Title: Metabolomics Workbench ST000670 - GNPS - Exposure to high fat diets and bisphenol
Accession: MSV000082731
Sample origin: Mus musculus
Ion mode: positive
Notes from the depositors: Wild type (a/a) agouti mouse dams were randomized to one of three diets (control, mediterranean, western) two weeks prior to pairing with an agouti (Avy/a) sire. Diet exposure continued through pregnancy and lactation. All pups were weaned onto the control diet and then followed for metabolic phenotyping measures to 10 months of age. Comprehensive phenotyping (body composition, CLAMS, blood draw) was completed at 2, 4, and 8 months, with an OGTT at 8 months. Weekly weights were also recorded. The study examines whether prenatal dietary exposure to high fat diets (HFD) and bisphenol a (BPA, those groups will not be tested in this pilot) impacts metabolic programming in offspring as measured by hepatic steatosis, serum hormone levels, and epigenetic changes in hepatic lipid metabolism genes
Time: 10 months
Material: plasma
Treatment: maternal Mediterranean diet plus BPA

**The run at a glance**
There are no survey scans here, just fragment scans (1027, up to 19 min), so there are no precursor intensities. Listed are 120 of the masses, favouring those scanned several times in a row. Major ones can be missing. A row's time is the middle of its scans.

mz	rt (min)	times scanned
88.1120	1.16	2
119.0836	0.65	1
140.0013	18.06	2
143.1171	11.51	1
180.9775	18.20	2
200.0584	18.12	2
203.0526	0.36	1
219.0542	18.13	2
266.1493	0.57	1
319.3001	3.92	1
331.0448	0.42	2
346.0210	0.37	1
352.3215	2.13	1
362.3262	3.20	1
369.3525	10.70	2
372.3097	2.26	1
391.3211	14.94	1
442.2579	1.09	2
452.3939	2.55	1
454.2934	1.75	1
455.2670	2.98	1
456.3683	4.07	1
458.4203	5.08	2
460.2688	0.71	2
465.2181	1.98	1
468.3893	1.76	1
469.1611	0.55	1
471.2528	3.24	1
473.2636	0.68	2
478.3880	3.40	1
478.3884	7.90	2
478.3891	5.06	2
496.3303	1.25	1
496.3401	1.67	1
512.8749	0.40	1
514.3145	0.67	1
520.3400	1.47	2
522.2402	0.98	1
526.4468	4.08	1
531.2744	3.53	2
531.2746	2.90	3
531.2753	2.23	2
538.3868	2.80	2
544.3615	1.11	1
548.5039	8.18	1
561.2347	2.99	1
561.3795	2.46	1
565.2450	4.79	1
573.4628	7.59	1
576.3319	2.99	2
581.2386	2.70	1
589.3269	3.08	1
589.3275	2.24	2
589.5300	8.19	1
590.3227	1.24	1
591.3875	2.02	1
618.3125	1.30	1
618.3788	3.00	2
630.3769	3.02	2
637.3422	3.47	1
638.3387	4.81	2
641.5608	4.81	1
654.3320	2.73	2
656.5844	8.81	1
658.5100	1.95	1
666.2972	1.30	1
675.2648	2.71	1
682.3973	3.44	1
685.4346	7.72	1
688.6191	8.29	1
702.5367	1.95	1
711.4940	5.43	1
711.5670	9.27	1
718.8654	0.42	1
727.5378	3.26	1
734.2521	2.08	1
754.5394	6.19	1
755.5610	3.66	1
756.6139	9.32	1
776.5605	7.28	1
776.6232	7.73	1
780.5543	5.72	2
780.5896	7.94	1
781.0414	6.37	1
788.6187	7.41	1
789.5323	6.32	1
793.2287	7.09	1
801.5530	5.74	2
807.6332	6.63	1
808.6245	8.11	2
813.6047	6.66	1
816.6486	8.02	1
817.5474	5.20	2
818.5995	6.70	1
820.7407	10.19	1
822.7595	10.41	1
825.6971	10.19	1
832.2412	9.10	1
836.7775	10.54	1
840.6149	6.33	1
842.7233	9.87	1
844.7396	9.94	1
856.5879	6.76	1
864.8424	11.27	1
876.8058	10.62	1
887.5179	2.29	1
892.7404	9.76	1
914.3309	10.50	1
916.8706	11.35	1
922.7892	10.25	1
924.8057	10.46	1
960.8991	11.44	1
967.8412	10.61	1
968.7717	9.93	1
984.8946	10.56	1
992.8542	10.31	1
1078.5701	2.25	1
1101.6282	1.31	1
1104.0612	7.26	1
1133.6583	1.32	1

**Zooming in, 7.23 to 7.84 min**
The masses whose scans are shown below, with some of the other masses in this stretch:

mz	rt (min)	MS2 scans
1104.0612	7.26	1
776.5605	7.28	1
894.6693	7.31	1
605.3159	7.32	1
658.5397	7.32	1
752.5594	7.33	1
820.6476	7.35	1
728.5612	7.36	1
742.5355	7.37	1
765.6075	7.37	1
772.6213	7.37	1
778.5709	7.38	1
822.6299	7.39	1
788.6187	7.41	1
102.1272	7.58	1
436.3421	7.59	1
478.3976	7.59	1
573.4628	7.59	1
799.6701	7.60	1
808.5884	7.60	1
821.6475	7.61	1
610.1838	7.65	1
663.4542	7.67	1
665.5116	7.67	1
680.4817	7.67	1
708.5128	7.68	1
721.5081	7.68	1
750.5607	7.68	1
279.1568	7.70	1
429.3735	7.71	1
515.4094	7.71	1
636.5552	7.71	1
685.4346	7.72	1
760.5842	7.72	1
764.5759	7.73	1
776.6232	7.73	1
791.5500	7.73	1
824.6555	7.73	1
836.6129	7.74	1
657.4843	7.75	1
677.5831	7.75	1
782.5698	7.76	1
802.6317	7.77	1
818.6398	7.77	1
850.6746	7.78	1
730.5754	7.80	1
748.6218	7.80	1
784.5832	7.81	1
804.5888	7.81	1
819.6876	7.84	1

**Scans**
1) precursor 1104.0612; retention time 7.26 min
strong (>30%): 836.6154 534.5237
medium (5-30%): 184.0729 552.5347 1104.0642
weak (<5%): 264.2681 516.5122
Ion formula probably C70H139N2O6+. Much of the strong signal is not assigned to this ion.

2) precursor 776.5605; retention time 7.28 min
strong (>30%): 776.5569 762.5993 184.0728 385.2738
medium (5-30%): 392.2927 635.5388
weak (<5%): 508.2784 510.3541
The ion is C45H79NO7P+. Class: Glycerophospholipids.
Fragment ions:
  184.0728 C5H15NO4P+
  635.5388 C43H71O3+ loss of C2H8NO4P
  776.5569 precursor

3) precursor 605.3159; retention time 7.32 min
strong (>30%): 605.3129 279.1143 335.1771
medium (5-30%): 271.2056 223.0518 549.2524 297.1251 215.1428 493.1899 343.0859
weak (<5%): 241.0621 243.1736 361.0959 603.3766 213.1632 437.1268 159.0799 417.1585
C33H50O6P2, [M+H]+: Bis (2,4-di-tert-butylphenyl) pentaerythritol diphosphite or an isomer (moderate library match). CC(C)(C)c1ccc(OP2OCC3(CO2)COP(Oc2ccc(C(C)(C)C)cc2C(C)(C)C)OC3)c(C(C)(C)C)c1.
Fragment ions:
  159.0799 C11H11O+
  213.1632 C16H21+
  215.1428 C15H19O+
  223.0518 C11H12O3P+
  243.1736 C17H23O+
  271.2056 C19H27O+
  605.3129 precursor

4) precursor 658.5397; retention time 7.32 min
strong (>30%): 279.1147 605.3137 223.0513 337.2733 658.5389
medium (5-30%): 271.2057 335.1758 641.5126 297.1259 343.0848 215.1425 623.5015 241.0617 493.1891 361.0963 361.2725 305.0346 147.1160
The fragments point to diacylglycerol: DG 18:2_20:4, C41H68O5, [M+NH4]+. Double-bond positions are not determined.
Fragment ions:
  147.1160 C11H15+
  215.1425 C15H19O+
  271.2057 C19H27O+
  337.2733 C21H37O3+
  361.2725 C23H37O3+
  623.5015 C41H67O4+ loss of H2O + NH3
  641.5126 C41H69O5+ loss of NH3
  658.5389 precursor

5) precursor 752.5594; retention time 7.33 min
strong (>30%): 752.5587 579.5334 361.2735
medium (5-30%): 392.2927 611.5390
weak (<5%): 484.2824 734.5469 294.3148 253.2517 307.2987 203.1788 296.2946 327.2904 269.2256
Lipid PE O-38:5 (C43H78NO7P, [M+H]+); chains and positions are not fixed.
Fragment ions:
  361.2735 C23H37O3+
  484.2824 C25H43NO6P+
  579.5334 C37H71O4+ loss of C6H8NO3P
  611.5390 C41H71O3+ loss of C2H8NO4P
  752.5587 precursor

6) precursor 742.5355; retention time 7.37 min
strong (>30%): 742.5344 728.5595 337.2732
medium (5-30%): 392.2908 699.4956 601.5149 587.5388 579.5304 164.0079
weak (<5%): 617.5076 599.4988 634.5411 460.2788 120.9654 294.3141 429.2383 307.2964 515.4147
Ion formula probably C39H78NNaO8P+. Class: Glycerophospholipids. A better scan would help confirm this.
Fragment ions:
  164.0079 C2H8NNaO4P+
  587.5388 C37H72NaO3+ loss of C2H6NO5P
  601.5149 C37H70NaO4+ loss of C2H8NO4P
  699.4956 C37H73NaO8P+ loss of C2H5N
  742.5344 precursor

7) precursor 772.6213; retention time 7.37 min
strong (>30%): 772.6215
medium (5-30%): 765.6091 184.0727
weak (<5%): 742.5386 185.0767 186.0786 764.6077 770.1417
Level 3: PC O-36:2 | C44H86NO7P | [M+H]+. Only the total of carbons and double bonds is known.
Fragment ions:
  184.0727 C5H15NO4P+
  772.6215 precursor

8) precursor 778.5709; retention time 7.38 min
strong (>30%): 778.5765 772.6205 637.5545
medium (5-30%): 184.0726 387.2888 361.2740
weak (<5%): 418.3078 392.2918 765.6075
Ion formula probably C45H81NO7P+.

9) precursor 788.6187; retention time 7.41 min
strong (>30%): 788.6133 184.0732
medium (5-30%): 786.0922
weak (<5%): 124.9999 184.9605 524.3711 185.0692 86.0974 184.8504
[M+H]+ of PC 36:1, C44H86NO8P (rule-based lipid annotation).
Fragment ions:
  124.9999 C2H6O4P+
  184.0732 C5H15NO4P+
  788.6133 precursor

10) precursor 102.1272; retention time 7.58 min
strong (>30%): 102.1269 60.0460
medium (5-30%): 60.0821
Likely formula C6H15N ([M+H]+, ion C6H16N+).

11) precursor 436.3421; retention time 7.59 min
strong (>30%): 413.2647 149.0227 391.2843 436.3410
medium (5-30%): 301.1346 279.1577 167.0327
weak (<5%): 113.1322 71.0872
The ion is C26H46NO4+. A better scan would help confirm this.

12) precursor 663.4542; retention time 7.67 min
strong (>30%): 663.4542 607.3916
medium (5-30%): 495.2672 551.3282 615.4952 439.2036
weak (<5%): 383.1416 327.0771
[M+H]+ of Tris(2,4-di-tert-butylphenyl)phosphate (C42H63O4P); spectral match. CC(C)(C)c1ccc(OP(=O)(Oc2ccc(C(C)(C)C)cc2C(C)(C)C)Oc2ccc(C(C)(C)C)cc2C(C)(C)C)c(C(C)(C)C)c1 Stereochemistry is not determined. Class: Organic acids and derivatives / Organic phosphoric acids and derivatives.
Fragment ions:
  383.1416 C22H24O4P+
  439.2036 C26H32O4P+
  495.2672 C30H40O4P+ loss of C12H24
  551.3282 C34H48O4P+ loss of C8H16
  607.3916 C38H56O4P+ loss of C4H8
  663.4542 precursor

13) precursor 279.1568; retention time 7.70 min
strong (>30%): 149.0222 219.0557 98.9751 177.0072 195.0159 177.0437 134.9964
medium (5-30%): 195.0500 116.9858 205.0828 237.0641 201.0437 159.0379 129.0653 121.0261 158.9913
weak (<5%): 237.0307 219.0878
Ion formula probably C16H23O4+. A better scan would help confirm this. Much of the strong signal is not assigned to this ion.

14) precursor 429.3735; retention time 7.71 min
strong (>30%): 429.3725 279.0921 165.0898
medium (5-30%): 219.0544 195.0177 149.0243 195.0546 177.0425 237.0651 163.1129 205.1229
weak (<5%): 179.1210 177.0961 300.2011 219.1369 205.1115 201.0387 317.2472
The ion is C29H49O2+. A better scan would help confirm this. Much of the strong signal is not assigned to this ion.

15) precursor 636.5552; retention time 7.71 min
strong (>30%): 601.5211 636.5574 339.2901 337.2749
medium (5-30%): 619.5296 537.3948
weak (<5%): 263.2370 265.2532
Lipid: DG 18:1_18:2 (C39H70O5, [M+NH4]+). Double-bond positions are not determined.
Fragment ions:
  337.2749 C21H37O3+
  339.2901 C21H39O3+
  601.5211 C39H69O4+ loss of H2O + NH3
  619.5296 C39H71O5+ loss of NH3
  636.5574 precursor

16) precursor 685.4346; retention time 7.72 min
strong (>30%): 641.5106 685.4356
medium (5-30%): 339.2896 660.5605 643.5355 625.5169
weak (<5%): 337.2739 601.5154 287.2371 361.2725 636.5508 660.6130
Elutes with scan 12, and the two masses fit one molecule, C42H63O4P, as [M+H]+ there and [M+Na]+ here. So this ion is probably C42H63NaO4P+.

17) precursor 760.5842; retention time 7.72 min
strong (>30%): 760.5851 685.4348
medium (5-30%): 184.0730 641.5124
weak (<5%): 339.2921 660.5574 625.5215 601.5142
Level 3: PC 34:1 | C42H82NO8P | [M+H]+.
Fragment ions:
  184.0730 C5H15NO4P+
  660.5574 C41H74NO5+
  760.5851 precursor

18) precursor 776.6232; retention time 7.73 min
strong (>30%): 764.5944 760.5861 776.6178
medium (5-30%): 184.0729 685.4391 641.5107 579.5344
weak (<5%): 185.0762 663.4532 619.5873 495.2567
Ion formula probably C43H87NO8P+. A better scan would help confirm this.

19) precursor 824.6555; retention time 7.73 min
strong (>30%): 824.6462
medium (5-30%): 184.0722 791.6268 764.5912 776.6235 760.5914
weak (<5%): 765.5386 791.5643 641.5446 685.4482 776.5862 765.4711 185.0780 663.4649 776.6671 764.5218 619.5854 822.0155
A weak lead: PC O-40:4, C48H90NO7P, [M+H]+.

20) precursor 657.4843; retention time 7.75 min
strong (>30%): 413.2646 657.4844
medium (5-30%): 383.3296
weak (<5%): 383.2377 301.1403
Appears at about the same time as scan 15, and together they fit one molecule, C39H70O5, as [M+NH4]+ there and [M+K]+ here. That would make the ion C39H70KO5+.
Fragment ions:
  383.3296 C27H43O+
  413.2646 C21H42KO5+
  657.4844 precursor

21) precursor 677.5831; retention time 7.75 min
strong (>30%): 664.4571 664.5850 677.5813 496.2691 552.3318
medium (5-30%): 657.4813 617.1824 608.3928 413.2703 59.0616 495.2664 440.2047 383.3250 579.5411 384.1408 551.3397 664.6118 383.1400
The ion is C41H77N2O5+. This ion alone may not settle the call. Much of the strong signal is not assigned to this ion.

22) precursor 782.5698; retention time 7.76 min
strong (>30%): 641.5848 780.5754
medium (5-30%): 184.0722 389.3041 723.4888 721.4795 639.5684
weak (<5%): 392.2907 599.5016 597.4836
Elutes with scan 17, and together they fit one molecule, C42H82NO8P, as [M+H]+ there and [M+Na]+ here. Going by this scan only: Likely the lipid PC 36:4 (C44H80NO8P, [M+H]+).
Fragment ions:
  184.0722 C5H15NO4P+
  389.3041 C25H41O3+
  392.2907 C20H43NO4P+
  641.5848 C43H77O3+ loss of CH4NO5P

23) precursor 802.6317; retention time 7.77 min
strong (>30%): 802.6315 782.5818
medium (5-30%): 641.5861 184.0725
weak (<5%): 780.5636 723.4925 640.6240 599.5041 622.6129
The ion is C45H89NO8P+.

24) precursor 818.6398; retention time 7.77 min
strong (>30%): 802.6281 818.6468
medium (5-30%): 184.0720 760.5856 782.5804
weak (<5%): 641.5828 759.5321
Ion formula probably C47H90NNaO6P+. This ion alone may not settle the call.

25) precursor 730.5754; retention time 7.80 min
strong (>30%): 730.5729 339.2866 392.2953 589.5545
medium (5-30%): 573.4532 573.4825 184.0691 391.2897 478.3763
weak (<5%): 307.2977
The ion is C41H81NO7P+. Class: Glycerophospholipids.
Fragment ions:
  339.2866 C21H39O3+
  589.5545 C39H73O3+ loss of C2H8NO4P
  730.5729 precursor

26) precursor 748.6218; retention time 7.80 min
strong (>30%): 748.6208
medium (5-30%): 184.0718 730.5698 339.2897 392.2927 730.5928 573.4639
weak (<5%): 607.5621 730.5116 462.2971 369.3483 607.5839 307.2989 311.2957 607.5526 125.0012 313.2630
Lipid: PC O-34:0 (C42H86NO7P, [M+H]+).
Fragment ions:
  125.0012 C2H6O4P+
  184.0718 C5H15NO4P+
  307.2989 C21H39O+
  311.2957 C20H39O2+
  339.2897 C21H39O3+
  369.3483 C27H45+
  573.4639 C33H66O5P+ loss of C9H21NO2
  748.6208 precursor

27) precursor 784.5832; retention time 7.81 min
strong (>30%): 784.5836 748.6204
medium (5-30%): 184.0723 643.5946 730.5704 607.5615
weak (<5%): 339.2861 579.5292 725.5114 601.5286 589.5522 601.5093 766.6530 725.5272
Ion formula probably C44H83NO8P+.
Fragment ions:
  184.0723 C5H15NO4P+
  339.2861 C21H39O3+
  725.5114 C41H74O8P+ loss of C3H9N
  730.5704 C41H81NO7P+ loss of C3H2O
  784.5836 precursor

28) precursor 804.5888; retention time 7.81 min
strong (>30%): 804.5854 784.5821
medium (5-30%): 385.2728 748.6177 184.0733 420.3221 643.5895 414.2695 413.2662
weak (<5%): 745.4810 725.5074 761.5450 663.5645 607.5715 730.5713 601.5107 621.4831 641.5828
The ion is C47H83NO7P+. A better scan would help confirm this.

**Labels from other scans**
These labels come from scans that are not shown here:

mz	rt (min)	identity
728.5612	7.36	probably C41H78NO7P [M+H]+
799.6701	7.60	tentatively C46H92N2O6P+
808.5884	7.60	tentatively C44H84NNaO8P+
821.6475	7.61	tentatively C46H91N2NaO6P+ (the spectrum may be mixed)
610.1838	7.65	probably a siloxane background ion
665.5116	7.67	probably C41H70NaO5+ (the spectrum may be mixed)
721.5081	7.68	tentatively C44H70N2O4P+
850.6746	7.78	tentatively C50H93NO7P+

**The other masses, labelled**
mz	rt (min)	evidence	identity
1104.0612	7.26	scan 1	tentatively C70H139N2O6+ (the spectrum may be mixed)
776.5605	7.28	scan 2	C45H79NO7P+
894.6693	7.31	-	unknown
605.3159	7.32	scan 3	tentatively Bis (2,4-di-tert-butylphenyl) pentaerythritol diphosphite or an isomer, C33H50O6P2 [M+H]+, usually a lab contaminant
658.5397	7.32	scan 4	DG 18:2_20:4, C41H68O5 [M+NH4]+
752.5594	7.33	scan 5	PE O-38:5, C43H78NO7P [M+H]+
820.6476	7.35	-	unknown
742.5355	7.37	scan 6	tentatively C39H78NNaO8P+
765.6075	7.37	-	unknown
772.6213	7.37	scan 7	PC O-36:2, C44H86NO7P [M+H]+
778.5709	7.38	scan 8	tentatively C45H81NO7P+
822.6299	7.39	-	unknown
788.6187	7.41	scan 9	PC 36:1, C44H86NO8P [M+H]+
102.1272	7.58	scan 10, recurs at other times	probably C6H15N [M+H]+ (perhaps background, or a peak's tail)
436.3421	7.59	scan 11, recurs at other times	probably C26H46NO4+ (perhaps background, or a peak's tail)
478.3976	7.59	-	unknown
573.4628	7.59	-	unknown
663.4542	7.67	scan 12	putatively Tris(2,4-di-tert-butylphenyl)phosphate, C42H63O4P [M+H]+, usually a lab contaminant
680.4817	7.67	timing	probably [M+NH4]+ of the molecule that gives 663.4542 (putatively Tris(2,4-di-tert-butylphenyl)phosphate), usually a lab contaminant
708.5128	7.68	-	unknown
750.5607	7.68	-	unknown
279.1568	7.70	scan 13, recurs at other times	tentatively C16H23O4+ (the spectrum may be mixed) (perhaps background, or a peak's tail)
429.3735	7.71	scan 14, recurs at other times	probably C29H49O2+ (the spectrum may be mixed) (perhaps background, or a peak's tail)
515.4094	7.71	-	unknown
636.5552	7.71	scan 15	DG 18:1_18:2, C39H70O5 [M+NH4]+
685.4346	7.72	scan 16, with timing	probably [M+Na]+ of the molecule that gives 663.4542 (putatively Tris(2,4-di-tert-butylphenyl)phosphate), usually a lab contaminant
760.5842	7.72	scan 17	PC 34:1, C42H82NO8P [M+H]+
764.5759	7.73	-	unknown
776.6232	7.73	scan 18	tentatively C43H87NO8P+
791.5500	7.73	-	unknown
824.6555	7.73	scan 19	tentatively PC O-40:4, C48H90NO7P [M+H]+
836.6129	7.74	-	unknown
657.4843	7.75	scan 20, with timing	probably [M+K]+ of the molecule that gives 636.5552 (DG 18:1_18:2)
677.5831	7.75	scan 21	probably C41H77N2O5+ (the spectrum may be mixed)
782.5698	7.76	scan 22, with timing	likely PC 36:4, C44H80NO8P [M+H]+, though it may just be [M+Na]+ of the molecule that gives 760.5842 (PC 34:1)
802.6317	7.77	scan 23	probably C45H89NO8P+
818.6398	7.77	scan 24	tentatively C47H90NNaO6P+
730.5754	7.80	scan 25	C41H81NO7P+
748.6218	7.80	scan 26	PC O-34:0, C42H86NO7P [M+H]+
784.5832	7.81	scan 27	tentatively C44H83NO8P+
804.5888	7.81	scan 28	probably C47H83NO7P+
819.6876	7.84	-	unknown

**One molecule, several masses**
- At 7.67 min, 3 masses probably come from one molecule, putatively Tris(2,4-di-tert-butylphenyl)phosphate (C42H63O4P), usually a lab contaminant: 663.4542 [M+H]+, 685.4346 [M+Na]+ and 680.4817 [M+NH4]+.
- At 7.71 min, 2 masses probably come from one molecule, DG 18:1_18:2 (C39H70O5): 636.5552 [M+NH4]+ and 657.4843 [M+K]+.